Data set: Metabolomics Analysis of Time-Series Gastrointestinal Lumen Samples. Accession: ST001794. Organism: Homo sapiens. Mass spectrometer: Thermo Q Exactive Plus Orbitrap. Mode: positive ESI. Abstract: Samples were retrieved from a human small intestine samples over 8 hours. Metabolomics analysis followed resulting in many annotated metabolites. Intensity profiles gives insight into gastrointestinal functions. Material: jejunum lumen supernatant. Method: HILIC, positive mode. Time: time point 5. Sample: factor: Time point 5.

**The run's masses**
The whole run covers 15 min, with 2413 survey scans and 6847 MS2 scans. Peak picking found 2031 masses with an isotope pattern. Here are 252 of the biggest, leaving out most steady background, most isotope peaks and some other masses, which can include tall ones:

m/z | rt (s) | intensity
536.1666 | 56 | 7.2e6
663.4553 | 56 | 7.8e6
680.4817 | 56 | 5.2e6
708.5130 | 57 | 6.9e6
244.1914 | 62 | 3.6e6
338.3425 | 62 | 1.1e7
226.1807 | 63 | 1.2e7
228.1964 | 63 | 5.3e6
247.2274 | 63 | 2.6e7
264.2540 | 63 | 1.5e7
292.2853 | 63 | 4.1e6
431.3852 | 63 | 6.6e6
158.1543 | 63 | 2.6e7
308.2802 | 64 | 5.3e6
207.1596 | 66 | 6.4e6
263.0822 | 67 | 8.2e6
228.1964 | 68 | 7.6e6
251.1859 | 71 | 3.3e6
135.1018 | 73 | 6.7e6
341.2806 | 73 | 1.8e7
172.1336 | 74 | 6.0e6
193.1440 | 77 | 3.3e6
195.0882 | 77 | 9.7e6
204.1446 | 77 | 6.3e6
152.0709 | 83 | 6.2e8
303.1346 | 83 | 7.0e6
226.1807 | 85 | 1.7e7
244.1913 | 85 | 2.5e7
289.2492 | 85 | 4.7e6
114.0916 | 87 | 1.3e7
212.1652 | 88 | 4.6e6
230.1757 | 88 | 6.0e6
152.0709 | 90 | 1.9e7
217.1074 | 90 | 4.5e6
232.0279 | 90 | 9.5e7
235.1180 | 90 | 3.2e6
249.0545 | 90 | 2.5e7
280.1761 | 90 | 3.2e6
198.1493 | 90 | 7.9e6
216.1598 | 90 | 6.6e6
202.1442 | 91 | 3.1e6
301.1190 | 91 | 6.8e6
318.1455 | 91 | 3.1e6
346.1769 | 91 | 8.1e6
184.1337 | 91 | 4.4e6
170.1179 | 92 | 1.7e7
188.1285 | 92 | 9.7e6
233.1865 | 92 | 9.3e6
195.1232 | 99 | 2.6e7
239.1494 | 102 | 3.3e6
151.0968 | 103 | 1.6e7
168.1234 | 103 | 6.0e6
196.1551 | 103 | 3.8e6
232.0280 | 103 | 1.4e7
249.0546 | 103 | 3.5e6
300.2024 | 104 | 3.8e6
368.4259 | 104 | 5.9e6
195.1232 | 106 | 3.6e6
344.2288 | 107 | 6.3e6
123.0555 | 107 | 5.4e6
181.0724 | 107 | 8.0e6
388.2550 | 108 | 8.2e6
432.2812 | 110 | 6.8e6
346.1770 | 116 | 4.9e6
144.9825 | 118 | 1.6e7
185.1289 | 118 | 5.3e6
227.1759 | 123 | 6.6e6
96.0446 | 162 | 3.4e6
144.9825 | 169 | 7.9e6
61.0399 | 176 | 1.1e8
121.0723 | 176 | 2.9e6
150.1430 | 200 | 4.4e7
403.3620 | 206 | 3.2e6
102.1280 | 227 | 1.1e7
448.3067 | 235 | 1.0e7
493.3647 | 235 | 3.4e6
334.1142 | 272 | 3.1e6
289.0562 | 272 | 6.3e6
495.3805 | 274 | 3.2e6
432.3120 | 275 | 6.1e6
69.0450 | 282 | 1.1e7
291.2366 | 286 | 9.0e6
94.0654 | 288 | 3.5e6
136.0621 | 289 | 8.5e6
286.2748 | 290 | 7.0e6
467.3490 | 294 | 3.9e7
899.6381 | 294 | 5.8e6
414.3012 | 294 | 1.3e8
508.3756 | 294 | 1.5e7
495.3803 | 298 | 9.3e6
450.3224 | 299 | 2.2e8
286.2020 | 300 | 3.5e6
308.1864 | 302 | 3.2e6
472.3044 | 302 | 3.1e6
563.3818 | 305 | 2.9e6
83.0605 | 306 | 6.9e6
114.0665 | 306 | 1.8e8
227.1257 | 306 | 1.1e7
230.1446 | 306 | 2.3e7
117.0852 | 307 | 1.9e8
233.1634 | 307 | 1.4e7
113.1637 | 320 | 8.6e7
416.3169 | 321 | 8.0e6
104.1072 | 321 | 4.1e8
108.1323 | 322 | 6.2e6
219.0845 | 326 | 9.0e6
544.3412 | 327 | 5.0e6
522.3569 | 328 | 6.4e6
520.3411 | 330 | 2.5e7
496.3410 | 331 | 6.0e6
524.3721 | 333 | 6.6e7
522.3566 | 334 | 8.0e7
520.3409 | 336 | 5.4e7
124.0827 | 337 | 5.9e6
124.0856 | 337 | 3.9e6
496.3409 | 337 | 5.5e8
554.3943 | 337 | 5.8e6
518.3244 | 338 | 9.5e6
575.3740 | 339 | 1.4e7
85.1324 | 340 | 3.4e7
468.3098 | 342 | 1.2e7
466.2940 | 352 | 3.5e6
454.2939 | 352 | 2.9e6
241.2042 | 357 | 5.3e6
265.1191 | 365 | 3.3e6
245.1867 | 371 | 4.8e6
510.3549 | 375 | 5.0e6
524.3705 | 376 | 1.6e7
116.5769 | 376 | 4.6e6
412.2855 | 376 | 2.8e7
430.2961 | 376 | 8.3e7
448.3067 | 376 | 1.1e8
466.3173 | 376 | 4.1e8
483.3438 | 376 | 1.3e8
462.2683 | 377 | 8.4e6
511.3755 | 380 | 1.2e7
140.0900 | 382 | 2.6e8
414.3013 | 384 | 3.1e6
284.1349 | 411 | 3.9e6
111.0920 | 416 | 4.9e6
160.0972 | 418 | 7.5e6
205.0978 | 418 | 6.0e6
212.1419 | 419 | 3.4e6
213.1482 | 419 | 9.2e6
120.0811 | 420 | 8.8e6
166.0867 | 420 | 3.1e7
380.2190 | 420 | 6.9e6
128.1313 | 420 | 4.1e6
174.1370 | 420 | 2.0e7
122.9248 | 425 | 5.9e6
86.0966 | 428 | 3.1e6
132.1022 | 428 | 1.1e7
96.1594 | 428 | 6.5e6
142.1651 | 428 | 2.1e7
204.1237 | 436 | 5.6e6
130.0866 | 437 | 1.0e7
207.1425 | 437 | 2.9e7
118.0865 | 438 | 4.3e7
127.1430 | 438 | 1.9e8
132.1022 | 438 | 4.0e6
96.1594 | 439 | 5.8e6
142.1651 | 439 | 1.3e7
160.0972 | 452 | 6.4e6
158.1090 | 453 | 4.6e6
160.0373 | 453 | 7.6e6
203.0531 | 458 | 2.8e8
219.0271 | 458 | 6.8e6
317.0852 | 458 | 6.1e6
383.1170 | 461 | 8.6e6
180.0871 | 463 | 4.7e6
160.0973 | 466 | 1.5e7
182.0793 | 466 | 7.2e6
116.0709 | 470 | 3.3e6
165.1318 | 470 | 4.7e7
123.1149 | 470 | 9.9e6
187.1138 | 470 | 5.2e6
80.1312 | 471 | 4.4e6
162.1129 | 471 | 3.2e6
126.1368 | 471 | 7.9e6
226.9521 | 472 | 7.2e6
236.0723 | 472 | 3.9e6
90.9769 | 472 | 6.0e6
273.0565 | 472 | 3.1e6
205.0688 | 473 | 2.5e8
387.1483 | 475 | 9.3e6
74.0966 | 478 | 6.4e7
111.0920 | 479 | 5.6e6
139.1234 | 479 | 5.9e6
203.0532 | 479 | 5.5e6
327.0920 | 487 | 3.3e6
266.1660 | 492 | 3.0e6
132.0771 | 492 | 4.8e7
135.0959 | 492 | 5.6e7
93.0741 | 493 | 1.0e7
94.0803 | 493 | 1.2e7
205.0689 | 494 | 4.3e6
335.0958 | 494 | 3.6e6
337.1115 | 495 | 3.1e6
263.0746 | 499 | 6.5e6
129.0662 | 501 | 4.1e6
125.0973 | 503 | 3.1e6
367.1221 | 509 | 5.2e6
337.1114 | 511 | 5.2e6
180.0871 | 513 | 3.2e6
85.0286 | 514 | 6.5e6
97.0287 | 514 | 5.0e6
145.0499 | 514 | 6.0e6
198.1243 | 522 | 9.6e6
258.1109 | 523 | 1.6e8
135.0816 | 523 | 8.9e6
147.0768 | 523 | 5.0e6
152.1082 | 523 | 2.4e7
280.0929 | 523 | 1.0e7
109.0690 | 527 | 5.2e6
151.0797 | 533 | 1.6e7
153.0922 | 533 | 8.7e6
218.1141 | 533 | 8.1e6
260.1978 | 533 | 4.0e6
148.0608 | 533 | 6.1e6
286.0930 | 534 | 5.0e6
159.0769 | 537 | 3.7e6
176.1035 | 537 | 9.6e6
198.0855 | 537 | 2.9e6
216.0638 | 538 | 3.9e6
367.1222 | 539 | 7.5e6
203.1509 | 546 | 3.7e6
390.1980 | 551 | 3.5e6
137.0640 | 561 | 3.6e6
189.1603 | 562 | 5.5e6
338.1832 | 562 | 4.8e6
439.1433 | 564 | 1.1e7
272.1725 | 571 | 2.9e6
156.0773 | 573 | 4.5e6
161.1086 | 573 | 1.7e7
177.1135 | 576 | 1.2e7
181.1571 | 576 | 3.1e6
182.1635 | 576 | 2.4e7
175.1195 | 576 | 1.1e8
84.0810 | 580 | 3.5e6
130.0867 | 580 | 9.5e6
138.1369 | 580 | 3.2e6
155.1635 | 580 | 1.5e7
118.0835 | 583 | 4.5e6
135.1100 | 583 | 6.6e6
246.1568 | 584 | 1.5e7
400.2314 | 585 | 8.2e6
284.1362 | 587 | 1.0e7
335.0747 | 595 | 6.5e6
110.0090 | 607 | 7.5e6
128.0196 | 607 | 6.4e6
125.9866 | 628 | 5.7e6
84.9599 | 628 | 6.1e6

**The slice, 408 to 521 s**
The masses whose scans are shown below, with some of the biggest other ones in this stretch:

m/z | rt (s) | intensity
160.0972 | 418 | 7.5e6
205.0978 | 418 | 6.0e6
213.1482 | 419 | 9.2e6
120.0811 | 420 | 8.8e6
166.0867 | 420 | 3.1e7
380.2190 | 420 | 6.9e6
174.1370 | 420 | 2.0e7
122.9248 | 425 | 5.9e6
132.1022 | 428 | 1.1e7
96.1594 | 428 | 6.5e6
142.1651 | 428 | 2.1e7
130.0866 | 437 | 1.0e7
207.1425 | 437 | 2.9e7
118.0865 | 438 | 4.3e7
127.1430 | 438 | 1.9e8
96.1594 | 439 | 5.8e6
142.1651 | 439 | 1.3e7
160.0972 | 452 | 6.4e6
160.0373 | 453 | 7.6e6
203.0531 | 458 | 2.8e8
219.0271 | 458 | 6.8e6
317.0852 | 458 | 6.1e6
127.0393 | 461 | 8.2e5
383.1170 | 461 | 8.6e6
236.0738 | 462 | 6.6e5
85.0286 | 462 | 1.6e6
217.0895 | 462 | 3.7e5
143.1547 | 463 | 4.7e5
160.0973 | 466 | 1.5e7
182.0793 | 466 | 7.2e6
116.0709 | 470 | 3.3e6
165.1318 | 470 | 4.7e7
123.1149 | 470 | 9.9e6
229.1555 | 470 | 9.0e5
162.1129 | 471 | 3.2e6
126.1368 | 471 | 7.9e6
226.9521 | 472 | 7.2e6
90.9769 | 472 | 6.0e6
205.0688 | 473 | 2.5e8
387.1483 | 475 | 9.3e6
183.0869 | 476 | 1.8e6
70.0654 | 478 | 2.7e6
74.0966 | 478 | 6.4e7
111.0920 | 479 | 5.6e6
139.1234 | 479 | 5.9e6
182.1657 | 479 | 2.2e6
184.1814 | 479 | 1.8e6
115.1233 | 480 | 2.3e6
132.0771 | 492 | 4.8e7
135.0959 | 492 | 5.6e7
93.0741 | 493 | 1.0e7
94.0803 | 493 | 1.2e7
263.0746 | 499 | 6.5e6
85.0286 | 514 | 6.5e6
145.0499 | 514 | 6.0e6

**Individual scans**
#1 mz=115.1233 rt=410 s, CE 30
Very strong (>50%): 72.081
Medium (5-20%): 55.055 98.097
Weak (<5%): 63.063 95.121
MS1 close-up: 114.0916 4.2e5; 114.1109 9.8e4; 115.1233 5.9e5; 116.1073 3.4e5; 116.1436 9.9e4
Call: Likely formula C6H14N2 ([M+H]+, ion C6H15N2+).
Annotated peaks: 55.055 C4H7+ | 72.081 C4H10N+ | 98.097 C6H12N+
Chance of each structure for C6H14N2 [M+H]+: 2,4,5-trimethylimidazolidine, CC1NC(C)C(C)N1: 4% | 2-methyl-1,3-diazepane, CC1NCCCCN1: 4% | N'-ethenylbutane-1,4-diamine, C=CNCCCCN: 4% | 2-(aziridin-1-yl)-2-methylpropan-1-amine, CC(C)(CN)N1CC1: 3% | something else: 85%

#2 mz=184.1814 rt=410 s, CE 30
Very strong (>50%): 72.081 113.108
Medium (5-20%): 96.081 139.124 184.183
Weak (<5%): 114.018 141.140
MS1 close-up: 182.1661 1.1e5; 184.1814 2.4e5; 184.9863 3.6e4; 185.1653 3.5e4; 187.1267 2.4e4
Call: Composition C10H22N3+; not identified further.
Annotated peaks: 72.081 C4H10N+ | 96.081 C6H10N+ | 113.108 C6H13N2+ | 139.124 C8H15N2+ | 141.140 C8H17N2+ | 184.183 C10H22N3+ precursor

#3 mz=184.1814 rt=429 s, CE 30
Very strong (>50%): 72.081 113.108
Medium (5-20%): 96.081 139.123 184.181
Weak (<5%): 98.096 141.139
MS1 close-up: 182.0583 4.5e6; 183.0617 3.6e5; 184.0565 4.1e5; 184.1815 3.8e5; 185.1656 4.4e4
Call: Composition C10H22N3+; not identified further.
Annotated peaks: 72.081 C4H10N+ | 96.081 C6H10N+ | 113.108 C6H13N2+ | 139.123 C8H15N2+ | 184.181 C10H22N3+ precursor

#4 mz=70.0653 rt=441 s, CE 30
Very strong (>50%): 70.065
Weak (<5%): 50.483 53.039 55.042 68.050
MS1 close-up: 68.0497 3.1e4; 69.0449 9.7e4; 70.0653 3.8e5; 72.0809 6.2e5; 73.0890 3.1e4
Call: Composition C4H8N+; not identified further.

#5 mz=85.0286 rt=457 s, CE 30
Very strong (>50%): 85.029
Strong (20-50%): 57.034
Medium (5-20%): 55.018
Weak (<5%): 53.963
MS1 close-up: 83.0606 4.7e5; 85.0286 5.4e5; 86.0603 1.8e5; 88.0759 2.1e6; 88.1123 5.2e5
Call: Likely formula C4H4O2 ([M+H]+, ion C4H5O2+).
Annotated peaks: 55.018 C3H3O+ | 57.034 C3H5O+ | 85.029 C4H5O2+ precursor
Chance of each structure for C4H4O2 [M+H]+: 2(5H)-Furanone, O=C1C=CCO1: 34% | 2-oxabicyclo[1.1.1]pentan-4-one, O=C1C2CC1O2: 17% | something else: 49%

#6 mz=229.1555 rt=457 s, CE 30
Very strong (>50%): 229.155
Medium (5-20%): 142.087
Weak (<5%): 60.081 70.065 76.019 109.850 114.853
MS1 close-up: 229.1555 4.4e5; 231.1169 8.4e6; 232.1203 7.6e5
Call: [M]+ of C11H21N2O3; best candidate, uncertain: Tmap, CC(C(=O)N1CCCC1C(=O)[O-])[N+](C)(C)C.
Annotated peaks: 60.081 C3H10N+ | 70.065 C4H8N+ | 142.087 C7H12NO2+ | 229.155 C11H21N2O3+ precursor
Chance of each structure for C11H20N2O3 [M]+: Tmap, CC(C(=O)N1CCCC1C(=O)[O-])[N+](C)(C)C: 67% | something else: 33%

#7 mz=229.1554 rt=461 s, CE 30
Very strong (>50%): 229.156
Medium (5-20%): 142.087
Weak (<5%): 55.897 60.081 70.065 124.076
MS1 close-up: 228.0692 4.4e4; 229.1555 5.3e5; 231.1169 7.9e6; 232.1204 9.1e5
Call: Likely formula C11H20N2O3 ([M+H]+, ion C11H21N2O3+).
Annotated peaks: 60.081 C3H10N+ | 70.065 C4H8N+ | 124.076 C7H10NO+ | 142.087 C7H12NO2+ | 229.156 C11H21N2O3+ precursor

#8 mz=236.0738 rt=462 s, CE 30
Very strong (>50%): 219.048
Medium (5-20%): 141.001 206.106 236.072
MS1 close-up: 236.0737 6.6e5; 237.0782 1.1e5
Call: Composition C12H14NO2S+; not identified further. This scan alone may not settle the call.
Annotated peaks: 141.001 C6H5O2S+ | 219.048 C12H11O2S+ | 236.072 C12H14NO2S+ precursor

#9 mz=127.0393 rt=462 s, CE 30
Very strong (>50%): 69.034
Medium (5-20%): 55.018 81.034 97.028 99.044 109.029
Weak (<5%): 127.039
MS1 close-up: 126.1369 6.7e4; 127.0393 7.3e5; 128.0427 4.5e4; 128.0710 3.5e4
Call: Composition C6H7O3+; not identified further.
Annotated peaks: 55.018 C3H3O+ | 69.034 C4H5O+ | 81.034 C5H5O+ | 97.028 C5H5O2+ | 99.044 C5H7O2+ | 109.029 C6H5O2+ | 127.039 C6H7O3+ precursor

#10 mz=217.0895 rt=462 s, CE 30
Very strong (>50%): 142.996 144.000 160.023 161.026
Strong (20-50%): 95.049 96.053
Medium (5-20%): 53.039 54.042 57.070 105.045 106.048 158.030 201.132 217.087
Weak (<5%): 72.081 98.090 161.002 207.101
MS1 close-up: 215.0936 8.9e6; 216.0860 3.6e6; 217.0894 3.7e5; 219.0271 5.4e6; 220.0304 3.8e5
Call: Likely magnesium adduct ion: MgC4H16N3O4Na+.

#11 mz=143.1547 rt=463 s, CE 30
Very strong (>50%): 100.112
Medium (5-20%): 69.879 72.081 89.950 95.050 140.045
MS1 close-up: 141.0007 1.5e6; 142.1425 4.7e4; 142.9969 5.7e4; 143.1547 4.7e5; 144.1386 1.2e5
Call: Likely formula C8H18N2 ([M+H]+, ion C8H19N2+). This scan alone may not settle the call.
Annotated peaks: 72.081 C4H10N+ | 100.112 C6H14N+

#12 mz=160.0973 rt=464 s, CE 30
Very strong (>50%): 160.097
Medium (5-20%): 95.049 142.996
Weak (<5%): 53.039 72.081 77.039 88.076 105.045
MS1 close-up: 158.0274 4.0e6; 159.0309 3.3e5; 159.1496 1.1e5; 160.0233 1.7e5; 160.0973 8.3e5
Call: Tentative composition C7H14NO3+.
Annotated peaks: 53.039 C4H5+ | 72.081 C4H10N+ | 77.039 C6H5+ | 88.076 C4H10NO+ | 95.049 C6H7O+ | 160.097 C7H14NO3+ precursor

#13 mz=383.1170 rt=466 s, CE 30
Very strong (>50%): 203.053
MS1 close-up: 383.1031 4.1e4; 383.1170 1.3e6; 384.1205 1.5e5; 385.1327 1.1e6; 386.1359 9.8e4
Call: Tentative composition C12H24NaO12+. This scan alone may not settle the call.
Annotated peaks: 203.053 C6H12NaO6+

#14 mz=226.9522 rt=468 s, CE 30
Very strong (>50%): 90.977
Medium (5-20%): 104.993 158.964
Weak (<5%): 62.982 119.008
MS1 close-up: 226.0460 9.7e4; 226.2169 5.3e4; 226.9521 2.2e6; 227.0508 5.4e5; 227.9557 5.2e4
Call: Reads as salt cluster ion.

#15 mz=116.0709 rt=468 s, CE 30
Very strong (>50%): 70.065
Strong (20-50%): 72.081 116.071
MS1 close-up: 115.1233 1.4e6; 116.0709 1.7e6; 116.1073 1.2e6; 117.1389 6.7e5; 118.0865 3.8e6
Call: [M+H]+ of C5H9NO2, probably Proline, O=C(O)C1CCCN1. Likely class: Carboxylic acids and derivatives.
Annotated peaks: 70.065 C4H8N+ pyrrolinium (proline/pyrrolidine immonium) | 72.081 C4H10N+ | 116.071 C5H10NO2+ precursor
Chance of each structure for C5H9NO2 [M+H]+: Proline, O=C(O)C1CCCN1: 86% | something else: 14%

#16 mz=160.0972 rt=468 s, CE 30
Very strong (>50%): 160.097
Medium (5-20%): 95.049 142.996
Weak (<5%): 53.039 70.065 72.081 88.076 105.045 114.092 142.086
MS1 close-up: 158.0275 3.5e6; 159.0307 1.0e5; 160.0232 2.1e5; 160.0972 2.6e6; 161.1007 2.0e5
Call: Likely formula C7H13NO3 ([M+H]+, ion C7H14NO3+).
Annotated peaks: 53.039 C4H5+ | 70.065 C4H8N+ | 72.081 C4H10N+ | 88.076 C4H10NO+ | 95.049 C6H7O+ | 114.092 C6H12NO+ | 142.086 C7H12NO2+ | 160.097 C7H14NO3+ precursor

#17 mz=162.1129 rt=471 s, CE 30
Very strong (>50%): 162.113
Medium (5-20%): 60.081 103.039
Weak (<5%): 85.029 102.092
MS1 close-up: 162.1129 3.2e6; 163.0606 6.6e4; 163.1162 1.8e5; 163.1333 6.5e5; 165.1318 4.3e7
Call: Composition C7H16NO3+; not identified further.
Annotated peaks: 60.081 C3H10N+ | 85.029 C4H5O2+ | 102.092 C5H12NO+ | 103.039 C4H7O3+ | 162.113 C7H16NO3+ precursor

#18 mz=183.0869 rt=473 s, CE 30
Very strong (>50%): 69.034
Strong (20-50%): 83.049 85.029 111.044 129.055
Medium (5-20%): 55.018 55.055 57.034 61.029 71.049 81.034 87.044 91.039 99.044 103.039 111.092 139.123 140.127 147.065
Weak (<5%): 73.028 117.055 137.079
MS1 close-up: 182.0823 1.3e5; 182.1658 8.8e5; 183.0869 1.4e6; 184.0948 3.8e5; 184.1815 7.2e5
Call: Likely formula C6H14O6 ([M+H]+, ion C6H15O6+).
Annotated peaks: 55.018 C3H3O+ | 55.055 C4H7+ | 57.034 C3H5O+ | 61.029 C2H5O2+ | 69.034 C4H5O+ | 71.049 C4H7O+ | 73.028 C3H5O2+ | 81.034 C5H5O+ | 83.049 C5H7O+ | 85.029 C4H5O2+ | 87.044 C4H7O2+ | 91.039 C3H7O3+ | 99.044 C5H7O2+ | 103.039 C4H7O3+ | 111.044 C6H7O2+ | 129.055 C6H9O3+ | 147.065 C6H11O4+
Chance of each structure for C6H14O6 [M+H]+: Mannitol, OCC(O)C(O)C(O)C(O)CO: 44% | something else: 56%

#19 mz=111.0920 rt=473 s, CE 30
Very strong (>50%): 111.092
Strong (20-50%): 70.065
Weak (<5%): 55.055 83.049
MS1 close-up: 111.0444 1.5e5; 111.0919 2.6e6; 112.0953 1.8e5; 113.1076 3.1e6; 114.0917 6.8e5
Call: Composition C6H11N2+; not identified further. This ion alone may not settle the call.
Annotated peaks: 70.065 C4H8N+ | 111.092 C6H11N2+ precursor

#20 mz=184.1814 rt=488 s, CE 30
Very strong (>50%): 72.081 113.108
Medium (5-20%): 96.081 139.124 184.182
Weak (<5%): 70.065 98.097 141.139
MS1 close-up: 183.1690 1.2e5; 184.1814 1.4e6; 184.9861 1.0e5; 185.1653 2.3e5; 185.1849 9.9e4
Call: Composition C10H22N3+; not identified further.
Annotated peaks: 72.081 C4H10N+ | 96.081 C6H10N+ | 113.108 C6H13N2+ | 139.124 C8H15N2+ | 184.182 C10H22N3+ precursor

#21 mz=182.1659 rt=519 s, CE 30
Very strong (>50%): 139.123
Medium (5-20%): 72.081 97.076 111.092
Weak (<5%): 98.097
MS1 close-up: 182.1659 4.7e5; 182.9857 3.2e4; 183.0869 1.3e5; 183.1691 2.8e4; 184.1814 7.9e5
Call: Likely formula C10H19N3 ([M+H]+, ion C10H20N3+).
Annotated peaks: 72.081 C4H10N+ | 97.076 C5H9N2+ | 98.097 C6H12N+ | 111.092 C6H11N2+ | 139.123 C8H15N2+

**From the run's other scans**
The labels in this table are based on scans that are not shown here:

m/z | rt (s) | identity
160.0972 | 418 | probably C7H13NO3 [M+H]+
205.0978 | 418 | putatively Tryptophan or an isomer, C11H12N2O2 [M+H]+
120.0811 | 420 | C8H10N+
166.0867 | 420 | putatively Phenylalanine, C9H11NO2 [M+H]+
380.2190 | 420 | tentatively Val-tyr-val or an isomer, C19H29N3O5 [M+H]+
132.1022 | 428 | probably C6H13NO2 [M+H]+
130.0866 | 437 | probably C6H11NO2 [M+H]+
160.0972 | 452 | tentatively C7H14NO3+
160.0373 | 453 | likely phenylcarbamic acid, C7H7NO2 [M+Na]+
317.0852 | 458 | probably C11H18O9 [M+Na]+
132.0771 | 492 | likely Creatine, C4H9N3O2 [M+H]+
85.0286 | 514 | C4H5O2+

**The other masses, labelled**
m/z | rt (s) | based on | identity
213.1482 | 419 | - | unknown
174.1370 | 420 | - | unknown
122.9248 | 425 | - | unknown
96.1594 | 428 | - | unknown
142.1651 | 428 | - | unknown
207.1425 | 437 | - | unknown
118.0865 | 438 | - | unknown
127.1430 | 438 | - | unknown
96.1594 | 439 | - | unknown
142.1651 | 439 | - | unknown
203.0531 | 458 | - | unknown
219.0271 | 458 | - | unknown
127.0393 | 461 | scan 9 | C6H7O3+
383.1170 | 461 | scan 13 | tentatively C12H24NaO12+
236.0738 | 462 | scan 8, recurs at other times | probably C12H14NO2S+ (perhaps background, or a peak's tail)
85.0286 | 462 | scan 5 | probably C4H4O2 [M+H]+
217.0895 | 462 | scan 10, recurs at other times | probably a magnesium adduct ion (perhaps background, or a peak's tail)
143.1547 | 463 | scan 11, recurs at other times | probably C8H18N2 [M+H]+ (perhaps background, or a peak's tail)
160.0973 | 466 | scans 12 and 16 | probably C7H13NO3 [M+H]+
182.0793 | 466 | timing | probably [M+Na]+ of the molecule that gives 160.0973 (C7H13NO3)
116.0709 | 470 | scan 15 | likely Proline, C5H9NO2 [M+H]+
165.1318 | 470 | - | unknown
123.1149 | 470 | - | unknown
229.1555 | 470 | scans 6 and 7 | tentatively Tmap, C11H21N2O3 [M]+
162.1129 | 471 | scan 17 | C7H16NO3+
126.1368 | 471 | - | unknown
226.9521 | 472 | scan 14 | probably a salt cluster ion
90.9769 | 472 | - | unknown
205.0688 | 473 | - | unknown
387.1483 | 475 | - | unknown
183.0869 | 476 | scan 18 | probably C6H14O6 [M+H]+
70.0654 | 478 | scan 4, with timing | C4H8N+, probably an in-source fragment of the molecule that gives 111.0920 (C6H11N2+)
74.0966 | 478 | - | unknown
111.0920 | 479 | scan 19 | probably C6H11N2+
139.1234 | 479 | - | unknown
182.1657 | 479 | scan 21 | probably C10H19N3 [M+H]+
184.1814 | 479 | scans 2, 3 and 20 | C10H22N3+
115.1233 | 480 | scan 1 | probably C6H14N2 [M+H]+
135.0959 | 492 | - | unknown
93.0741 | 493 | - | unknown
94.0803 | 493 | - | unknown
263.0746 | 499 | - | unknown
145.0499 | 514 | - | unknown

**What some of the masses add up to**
- At 466 s, 2 masses probably come from one molecule, C7H13NO3: 160.0973 [M+H]+ and 182.0793 [M+Na]+.